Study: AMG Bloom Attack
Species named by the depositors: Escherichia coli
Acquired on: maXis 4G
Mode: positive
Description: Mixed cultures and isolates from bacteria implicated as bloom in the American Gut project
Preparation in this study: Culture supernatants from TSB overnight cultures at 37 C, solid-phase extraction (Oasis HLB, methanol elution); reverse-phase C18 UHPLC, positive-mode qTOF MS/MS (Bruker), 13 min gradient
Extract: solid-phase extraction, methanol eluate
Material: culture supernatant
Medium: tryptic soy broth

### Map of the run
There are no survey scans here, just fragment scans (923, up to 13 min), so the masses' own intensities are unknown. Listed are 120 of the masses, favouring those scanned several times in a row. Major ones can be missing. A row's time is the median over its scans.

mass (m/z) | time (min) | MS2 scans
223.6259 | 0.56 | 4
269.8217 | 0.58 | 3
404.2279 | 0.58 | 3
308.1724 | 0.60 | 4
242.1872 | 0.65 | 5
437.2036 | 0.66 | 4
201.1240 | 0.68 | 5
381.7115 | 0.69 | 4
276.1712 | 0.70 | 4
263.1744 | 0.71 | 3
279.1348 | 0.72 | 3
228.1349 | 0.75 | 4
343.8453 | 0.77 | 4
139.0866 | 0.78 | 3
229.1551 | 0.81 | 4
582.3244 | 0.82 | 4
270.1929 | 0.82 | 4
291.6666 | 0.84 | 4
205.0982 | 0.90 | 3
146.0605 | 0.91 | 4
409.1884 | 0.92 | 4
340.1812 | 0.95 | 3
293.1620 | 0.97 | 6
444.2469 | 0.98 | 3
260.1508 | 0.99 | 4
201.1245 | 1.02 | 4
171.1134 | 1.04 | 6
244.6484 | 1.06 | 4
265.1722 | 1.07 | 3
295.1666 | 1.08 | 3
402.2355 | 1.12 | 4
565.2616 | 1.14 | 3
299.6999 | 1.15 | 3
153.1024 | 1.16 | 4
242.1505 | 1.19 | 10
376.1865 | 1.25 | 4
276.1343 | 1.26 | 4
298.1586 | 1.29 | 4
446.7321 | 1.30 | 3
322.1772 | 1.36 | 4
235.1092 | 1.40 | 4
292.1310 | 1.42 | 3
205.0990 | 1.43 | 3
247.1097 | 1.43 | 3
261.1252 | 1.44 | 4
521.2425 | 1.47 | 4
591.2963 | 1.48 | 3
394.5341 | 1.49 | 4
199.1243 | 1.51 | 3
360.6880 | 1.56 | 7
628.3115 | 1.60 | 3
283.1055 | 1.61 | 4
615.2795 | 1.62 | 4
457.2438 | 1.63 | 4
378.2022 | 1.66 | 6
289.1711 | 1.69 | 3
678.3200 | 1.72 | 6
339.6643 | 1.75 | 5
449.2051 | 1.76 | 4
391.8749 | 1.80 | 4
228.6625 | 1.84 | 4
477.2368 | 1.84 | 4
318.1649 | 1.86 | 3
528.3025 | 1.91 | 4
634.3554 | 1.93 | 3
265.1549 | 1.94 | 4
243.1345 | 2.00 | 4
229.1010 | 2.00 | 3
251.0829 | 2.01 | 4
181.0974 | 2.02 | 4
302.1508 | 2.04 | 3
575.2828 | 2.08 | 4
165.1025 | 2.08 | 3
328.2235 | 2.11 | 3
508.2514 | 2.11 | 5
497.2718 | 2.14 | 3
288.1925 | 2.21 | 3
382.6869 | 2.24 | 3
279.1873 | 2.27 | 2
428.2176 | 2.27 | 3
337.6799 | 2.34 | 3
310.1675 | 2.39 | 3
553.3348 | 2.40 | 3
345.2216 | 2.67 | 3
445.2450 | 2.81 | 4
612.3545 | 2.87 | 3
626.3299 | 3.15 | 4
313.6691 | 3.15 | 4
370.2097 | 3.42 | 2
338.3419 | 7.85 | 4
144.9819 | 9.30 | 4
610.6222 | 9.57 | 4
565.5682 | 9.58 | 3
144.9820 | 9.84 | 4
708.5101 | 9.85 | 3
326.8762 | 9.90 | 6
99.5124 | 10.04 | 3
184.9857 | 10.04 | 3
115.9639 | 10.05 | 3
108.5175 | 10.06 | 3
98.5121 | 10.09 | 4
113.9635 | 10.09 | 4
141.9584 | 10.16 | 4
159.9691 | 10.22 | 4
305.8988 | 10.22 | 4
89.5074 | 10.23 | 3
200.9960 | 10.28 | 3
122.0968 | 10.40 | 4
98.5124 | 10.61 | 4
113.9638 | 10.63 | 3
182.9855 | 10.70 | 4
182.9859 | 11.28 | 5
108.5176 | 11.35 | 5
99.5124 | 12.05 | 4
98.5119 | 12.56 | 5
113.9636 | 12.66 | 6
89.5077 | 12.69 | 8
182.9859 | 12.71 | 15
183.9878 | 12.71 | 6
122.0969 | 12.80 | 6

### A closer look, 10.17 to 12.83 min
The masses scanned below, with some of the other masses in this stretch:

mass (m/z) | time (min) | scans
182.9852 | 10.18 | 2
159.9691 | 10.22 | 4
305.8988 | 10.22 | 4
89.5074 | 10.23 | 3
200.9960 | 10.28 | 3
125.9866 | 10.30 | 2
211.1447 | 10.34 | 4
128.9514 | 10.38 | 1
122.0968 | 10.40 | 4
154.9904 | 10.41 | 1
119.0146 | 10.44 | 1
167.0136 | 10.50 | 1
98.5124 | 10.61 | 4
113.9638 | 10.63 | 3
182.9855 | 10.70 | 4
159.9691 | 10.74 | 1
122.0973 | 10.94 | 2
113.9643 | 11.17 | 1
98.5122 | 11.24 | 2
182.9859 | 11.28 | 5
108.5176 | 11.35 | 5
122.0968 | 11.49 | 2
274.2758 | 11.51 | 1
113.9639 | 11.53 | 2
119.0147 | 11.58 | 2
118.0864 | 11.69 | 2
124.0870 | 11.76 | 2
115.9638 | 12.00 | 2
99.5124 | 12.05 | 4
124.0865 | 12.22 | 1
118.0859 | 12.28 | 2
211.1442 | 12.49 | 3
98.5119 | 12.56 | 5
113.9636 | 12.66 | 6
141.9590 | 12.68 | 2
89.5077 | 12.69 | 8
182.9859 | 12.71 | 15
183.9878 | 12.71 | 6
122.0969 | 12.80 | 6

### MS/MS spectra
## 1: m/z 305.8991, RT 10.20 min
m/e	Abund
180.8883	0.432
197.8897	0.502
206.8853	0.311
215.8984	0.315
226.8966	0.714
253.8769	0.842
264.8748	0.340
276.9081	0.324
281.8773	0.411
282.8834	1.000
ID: Likely inorganic or metal-containing ion. A better scan would help confirm this. Estimated probability 0.78.

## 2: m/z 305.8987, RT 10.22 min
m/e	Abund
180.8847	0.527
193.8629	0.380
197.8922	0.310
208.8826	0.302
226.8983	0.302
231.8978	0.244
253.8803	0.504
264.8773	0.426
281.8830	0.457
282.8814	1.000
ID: Likely inorganic or metal-containing ion. A better scan would help confirm this. Estimated probability 0.78.

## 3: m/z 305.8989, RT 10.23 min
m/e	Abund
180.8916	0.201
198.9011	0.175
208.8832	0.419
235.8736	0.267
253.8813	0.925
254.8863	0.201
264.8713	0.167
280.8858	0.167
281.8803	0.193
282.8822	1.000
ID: Likely inorganic or metal-containing ion. Estimated probability 0.80.

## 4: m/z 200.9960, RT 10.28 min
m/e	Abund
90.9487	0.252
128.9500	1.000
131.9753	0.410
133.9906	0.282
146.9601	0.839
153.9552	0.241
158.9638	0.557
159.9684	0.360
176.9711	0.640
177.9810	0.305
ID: Likely inorganic or metal-containing ion. Estimated probability 0.80.

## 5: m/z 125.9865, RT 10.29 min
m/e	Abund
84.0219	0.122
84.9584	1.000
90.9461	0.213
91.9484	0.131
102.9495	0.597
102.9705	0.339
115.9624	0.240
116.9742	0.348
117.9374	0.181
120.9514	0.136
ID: Likely inorganic or metal-containing ion. Estimated probability 0.80.

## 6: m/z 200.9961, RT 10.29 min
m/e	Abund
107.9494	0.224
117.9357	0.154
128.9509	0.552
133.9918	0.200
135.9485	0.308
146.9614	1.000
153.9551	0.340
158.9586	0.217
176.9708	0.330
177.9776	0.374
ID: Likely inorganic or metal-containing ion. Estimated probability 0.80.

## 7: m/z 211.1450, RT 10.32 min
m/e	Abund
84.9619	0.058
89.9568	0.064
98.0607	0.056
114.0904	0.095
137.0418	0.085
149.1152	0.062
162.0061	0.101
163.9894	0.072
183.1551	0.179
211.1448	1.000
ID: Ion formula C11H19N2O2+; adduct and structure open. A better scan would help confirm this.

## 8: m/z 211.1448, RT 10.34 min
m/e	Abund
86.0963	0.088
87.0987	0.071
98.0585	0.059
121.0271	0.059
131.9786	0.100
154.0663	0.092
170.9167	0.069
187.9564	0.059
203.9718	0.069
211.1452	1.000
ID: Ion formula C11H19N2O2+; adduct and structure open. A better scan would help confirm this.

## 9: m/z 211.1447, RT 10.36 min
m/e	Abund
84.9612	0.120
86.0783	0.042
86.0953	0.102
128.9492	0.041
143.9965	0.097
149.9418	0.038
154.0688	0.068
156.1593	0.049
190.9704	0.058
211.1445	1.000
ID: Ion formula C11H19N2O2+; adduct and structure open. A better scan would help confirm this.

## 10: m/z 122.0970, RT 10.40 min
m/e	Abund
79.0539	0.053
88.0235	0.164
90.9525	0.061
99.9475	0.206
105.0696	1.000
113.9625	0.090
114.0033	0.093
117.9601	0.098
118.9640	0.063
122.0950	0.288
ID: Ion formula C8H12N+; adduct and structure open. A better scan would help confirm this. Estimated probability 0.96.
Peak assignments: 79.0539 C6H7+; 105.0696 C8H9+; 122.0950 precursor

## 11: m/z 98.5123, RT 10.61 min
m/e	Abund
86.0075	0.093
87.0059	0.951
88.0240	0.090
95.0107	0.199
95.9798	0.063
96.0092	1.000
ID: Unknown.

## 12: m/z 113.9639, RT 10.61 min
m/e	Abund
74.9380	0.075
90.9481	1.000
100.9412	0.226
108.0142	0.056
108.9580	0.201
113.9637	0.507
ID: Probably not a sample metabolite as such: iron adduct ion, FeC2H4NO+. Estimated probability 0.96.

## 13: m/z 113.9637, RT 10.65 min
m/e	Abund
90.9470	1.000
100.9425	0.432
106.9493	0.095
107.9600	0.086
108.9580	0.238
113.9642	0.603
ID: Probably not a sample metabolite as such: iron adduct ion, FeC2H4NO+. Estimated probability 0.96.

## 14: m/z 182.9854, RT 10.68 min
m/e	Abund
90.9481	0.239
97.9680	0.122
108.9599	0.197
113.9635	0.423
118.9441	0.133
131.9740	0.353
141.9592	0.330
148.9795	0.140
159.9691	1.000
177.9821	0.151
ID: Likely inorganic or metal-containing ion. Estimated probability 0.80.

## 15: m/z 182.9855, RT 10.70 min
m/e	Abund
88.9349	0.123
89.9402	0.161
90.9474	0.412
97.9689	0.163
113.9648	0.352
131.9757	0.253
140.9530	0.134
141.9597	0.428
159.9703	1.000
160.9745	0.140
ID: Likely inorganic or metal-containing ion. Estimated probability 0.80.

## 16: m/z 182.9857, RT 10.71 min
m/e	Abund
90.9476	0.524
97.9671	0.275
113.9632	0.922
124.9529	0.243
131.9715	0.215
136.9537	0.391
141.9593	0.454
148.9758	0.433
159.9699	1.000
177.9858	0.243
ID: Likely inorganic or metal-containing ion. Estimated probability 0.80.

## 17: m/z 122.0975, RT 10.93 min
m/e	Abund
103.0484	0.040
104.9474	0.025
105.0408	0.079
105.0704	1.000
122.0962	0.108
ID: Ion formula C8H12N+; adduct and structure open. Estimated probability 1.00.
Peak assignments: 105.0704 C8H9+; 122.0962 precursor

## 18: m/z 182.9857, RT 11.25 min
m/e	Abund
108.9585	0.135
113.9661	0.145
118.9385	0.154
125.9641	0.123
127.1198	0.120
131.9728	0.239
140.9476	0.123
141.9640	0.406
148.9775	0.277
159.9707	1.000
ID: Tentative composition C9H4NaOS+. A better scan would help confirm this. Some main peaks are unassigned, so the spectrum may be mixed.

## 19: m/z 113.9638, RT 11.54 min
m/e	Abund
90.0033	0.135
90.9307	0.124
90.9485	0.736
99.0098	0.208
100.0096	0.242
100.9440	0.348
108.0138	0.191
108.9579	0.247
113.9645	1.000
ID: Likely inorganic or metal-containing ion. Estimated probability 0.80.

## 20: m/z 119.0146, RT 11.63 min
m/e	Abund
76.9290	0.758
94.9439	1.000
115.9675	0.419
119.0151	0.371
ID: Likely inorganic or metal-containing ion. Estimated probability 0.80.

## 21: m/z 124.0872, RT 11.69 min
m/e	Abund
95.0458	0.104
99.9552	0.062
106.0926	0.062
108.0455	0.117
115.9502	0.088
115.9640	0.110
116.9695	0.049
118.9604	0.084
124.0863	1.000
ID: Ion formula C6H10N3+; adduct and structure open. A better scan would help confirm this.

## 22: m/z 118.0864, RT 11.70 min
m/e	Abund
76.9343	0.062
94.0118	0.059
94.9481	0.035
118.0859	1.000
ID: Tentative composition C5H12NO2+.

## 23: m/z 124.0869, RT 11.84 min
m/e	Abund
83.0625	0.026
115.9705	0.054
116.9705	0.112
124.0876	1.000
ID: Ion formula C6H10N3+; adduct and structure open. A better scan would help confirm this.

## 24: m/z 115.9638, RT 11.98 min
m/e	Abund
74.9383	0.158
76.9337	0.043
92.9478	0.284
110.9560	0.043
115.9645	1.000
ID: Likely inorganic or metal-containing ion. Estimated probability 0.80.

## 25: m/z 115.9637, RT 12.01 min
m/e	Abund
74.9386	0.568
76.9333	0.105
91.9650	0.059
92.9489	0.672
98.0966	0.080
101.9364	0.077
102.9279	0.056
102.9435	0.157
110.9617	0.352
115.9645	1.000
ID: Likely inorganic or metal-containing ion. Estimated probability 0.80.

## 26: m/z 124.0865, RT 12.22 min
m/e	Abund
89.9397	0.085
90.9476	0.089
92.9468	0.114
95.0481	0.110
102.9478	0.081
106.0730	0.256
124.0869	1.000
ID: Tentative composition C6H10N3+. A better scan would help confirm this.

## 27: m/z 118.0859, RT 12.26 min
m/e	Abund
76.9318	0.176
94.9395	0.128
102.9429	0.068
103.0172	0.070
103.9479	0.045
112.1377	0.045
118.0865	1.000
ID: Tentative composition C5H12NO2+. A better scan would help confirm this.

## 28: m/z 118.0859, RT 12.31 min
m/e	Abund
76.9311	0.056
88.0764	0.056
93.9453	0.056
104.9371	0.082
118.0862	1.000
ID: Tentative composition C5H12NO2+.

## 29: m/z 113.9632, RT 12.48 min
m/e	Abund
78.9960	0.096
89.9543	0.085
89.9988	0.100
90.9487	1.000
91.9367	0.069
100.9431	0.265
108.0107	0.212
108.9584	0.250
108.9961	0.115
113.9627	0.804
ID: Likely inorganic or metal-containing ion. Estimated probability 0.80.

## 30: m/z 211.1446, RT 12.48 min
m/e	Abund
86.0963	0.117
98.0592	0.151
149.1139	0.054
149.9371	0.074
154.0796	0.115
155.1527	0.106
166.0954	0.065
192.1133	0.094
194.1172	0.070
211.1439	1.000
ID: Ion C11H19N2O2+, likely [M+H]+ of C11H18N2O2; structure open.

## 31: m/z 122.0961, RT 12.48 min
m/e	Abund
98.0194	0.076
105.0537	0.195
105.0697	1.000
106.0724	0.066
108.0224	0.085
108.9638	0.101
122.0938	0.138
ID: Ion formula C8H12N+; adduct and structure open. A better scan would help confirm this. Estimated probability 0.98.
Peak assignments: 105.0697 C8H9+

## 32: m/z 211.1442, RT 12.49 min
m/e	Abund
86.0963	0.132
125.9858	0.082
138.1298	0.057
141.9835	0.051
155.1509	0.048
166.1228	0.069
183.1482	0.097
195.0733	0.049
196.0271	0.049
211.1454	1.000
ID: Tentatively Cyclo(proline-leucine), CC(C)CC1NC(=O)C2CCCN2C1=O or a related isomer (C11H18N2O2, [M+H]+).

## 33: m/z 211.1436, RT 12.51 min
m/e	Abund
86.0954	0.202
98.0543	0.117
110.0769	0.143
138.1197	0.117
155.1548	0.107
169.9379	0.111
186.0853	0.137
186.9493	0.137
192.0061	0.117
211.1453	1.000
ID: Ion formula C11H19N2O2+; adduct and structure open. A better scan would help confirm this.

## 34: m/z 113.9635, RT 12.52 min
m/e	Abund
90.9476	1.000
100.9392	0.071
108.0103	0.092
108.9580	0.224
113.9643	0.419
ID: Probably not a sample metabolite as such: iron adduct ion, FeC2H4NO+. A better scan would help confirm this. Estimated probability 0.95.

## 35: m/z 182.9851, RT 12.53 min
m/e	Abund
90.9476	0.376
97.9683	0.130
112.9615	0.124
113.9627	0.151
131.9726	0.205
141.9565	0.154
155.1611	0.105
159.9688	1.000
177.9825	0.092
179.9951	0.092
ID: Likely inorganic or metal-containing ion. A better scan would help confirm this. Estimated probability 0.78.

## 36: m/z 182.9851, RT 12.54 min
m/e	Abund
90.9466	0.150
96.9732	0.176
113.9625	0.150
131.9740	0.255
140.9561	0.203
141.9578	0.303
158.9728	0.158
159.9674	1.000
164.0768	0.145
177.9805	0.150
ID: Likely inorganic or metal-containing ion. A better scan would help confirm this. Estimated probability 0.78.

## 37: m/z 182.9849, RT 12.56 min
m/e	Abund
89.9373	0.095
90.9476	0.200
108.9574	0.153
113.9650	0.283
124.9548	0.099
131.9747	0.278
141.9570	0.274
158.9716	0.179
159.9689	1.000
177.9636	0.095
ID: Likely inorganic or metal-containing ion. A better scan would help confirm this. Estimated probability 0.78.

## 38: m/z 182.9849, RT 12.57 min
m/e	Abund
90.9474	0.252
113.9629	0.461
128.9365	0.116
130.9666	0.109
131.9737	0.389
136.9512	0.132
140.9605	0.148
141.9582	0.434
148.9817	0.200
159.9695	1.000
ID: Likely inorganic or metal-containing ion. A better scan would help confirm this. Estimated probability 0.78.

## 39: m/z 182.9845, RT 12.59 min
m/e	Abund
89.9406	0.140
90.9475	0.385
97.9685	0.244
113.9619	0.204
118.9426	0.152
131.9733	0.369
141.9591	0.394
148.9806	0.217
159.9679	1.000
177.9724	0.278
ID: Likely inorganic or metal-containing ion. Estimated probability 0.80.

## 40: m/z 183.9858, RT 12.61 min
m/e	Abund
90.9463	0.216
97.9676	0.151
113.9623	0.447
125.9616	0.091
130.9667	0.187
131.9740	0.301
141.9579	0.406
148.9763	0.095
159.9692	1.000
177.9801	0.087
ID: Likely inorganic or metal-containing ion. Estimated probability 0.80.

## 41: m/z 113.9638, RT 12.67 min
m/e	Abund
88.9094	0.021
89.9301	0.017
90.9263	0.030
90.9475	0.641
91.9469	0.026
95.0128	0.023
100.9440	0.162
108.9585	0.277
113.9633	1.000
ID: Probably not a sample metabolite as such: iron adduct ion, FeC2H4NO+. Estimated probability 0.96.

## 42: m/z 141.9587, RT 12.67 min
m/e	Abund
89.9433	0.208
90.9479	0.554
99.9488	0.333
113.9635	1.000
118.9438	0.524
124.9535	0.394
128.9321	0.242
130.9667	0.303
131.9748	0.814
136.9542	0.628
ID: Likely inorganic or metal-containing ion. A better scan would help confirm this. Estimated probability 0.78.

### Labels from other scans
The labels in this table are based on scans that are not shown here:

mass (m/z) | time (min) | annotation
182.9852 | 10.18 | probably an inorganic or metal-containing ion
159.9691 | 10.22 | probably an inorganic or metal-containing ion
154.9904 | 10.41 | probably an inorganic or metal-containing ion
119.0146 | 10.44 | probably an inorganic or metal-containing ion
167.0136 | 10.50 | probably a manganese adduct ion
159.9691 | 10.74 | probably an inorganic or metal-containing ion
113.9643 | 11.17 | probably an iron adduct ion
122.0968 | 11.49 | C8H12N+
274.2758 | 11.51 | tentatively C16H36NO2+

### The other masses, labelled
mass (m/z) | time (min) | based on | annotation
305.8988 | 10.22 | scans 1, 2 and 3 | probably an inorganic or metal-containing ion
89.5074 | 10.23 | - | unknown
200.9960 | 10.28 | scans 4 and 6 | probably an inorganic or metal-containing ion
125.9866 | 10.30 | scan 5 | probably an inorganic or metal-containing ion
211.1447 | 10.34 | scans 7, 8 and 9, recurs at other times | probably C11H19N2O2+ (perhaps background, or a peak's tail)
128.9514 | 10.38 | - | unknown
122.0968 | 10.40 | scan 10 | probably C8H12N+
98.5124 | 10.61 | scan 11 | unknown
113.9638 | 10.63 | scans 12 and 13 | probably an iron adduct ion
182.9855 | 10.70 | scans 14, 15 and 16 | probably an inorganic or metal-containing ion
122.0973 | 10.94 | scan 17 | C8H12N+
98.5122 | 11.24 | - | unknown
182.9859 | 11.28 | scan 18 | tentatively C9H4NaOS+ (the spectrum may be mixed)
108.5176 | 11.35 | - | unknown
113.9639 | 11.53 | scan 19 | probably an inorganic or metal-containing ion
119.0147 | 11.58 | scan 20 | probably an inorganic or metal-containing ion
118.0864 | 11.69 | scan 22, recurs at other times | tentatively C5H12NO2+ (perhaps background, or a peak's tail)
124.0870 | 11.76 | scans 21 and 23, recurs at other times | probably C6H10N3+ (perhaps background, or a peak's tail)
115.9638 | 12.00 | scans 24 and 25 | probably an inorganic or metal-containing ion
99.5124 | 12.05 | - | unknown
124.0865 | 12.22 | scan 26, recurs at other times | tentatively C6H10N3+ (perhaps background, or a peak's tail)
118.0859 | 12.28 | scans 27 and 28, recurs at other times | tentatively C5H12NO2+ (perhaps background, or a peak's tail)
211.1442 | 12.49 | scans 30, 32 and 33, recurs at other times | tentatively Cyclo(proline-leucine) or an isomer, C11H18N2O2 [M+H]+ (perhaps background, or a peak's tail)
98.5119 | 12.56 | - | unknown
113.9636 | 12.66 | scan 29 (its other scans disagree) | probably an inorganic or metal-containing ion
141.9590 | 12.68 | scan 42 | probably an inorganic or metal-containing ion
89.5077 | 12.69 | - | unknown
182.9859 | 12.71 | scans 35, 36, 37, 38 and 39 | probably an inorganic or metal-containing ion
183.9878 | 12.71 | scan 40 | probably an inorganic or metal-containing ion
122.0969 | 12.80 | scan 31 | probably C8H12N+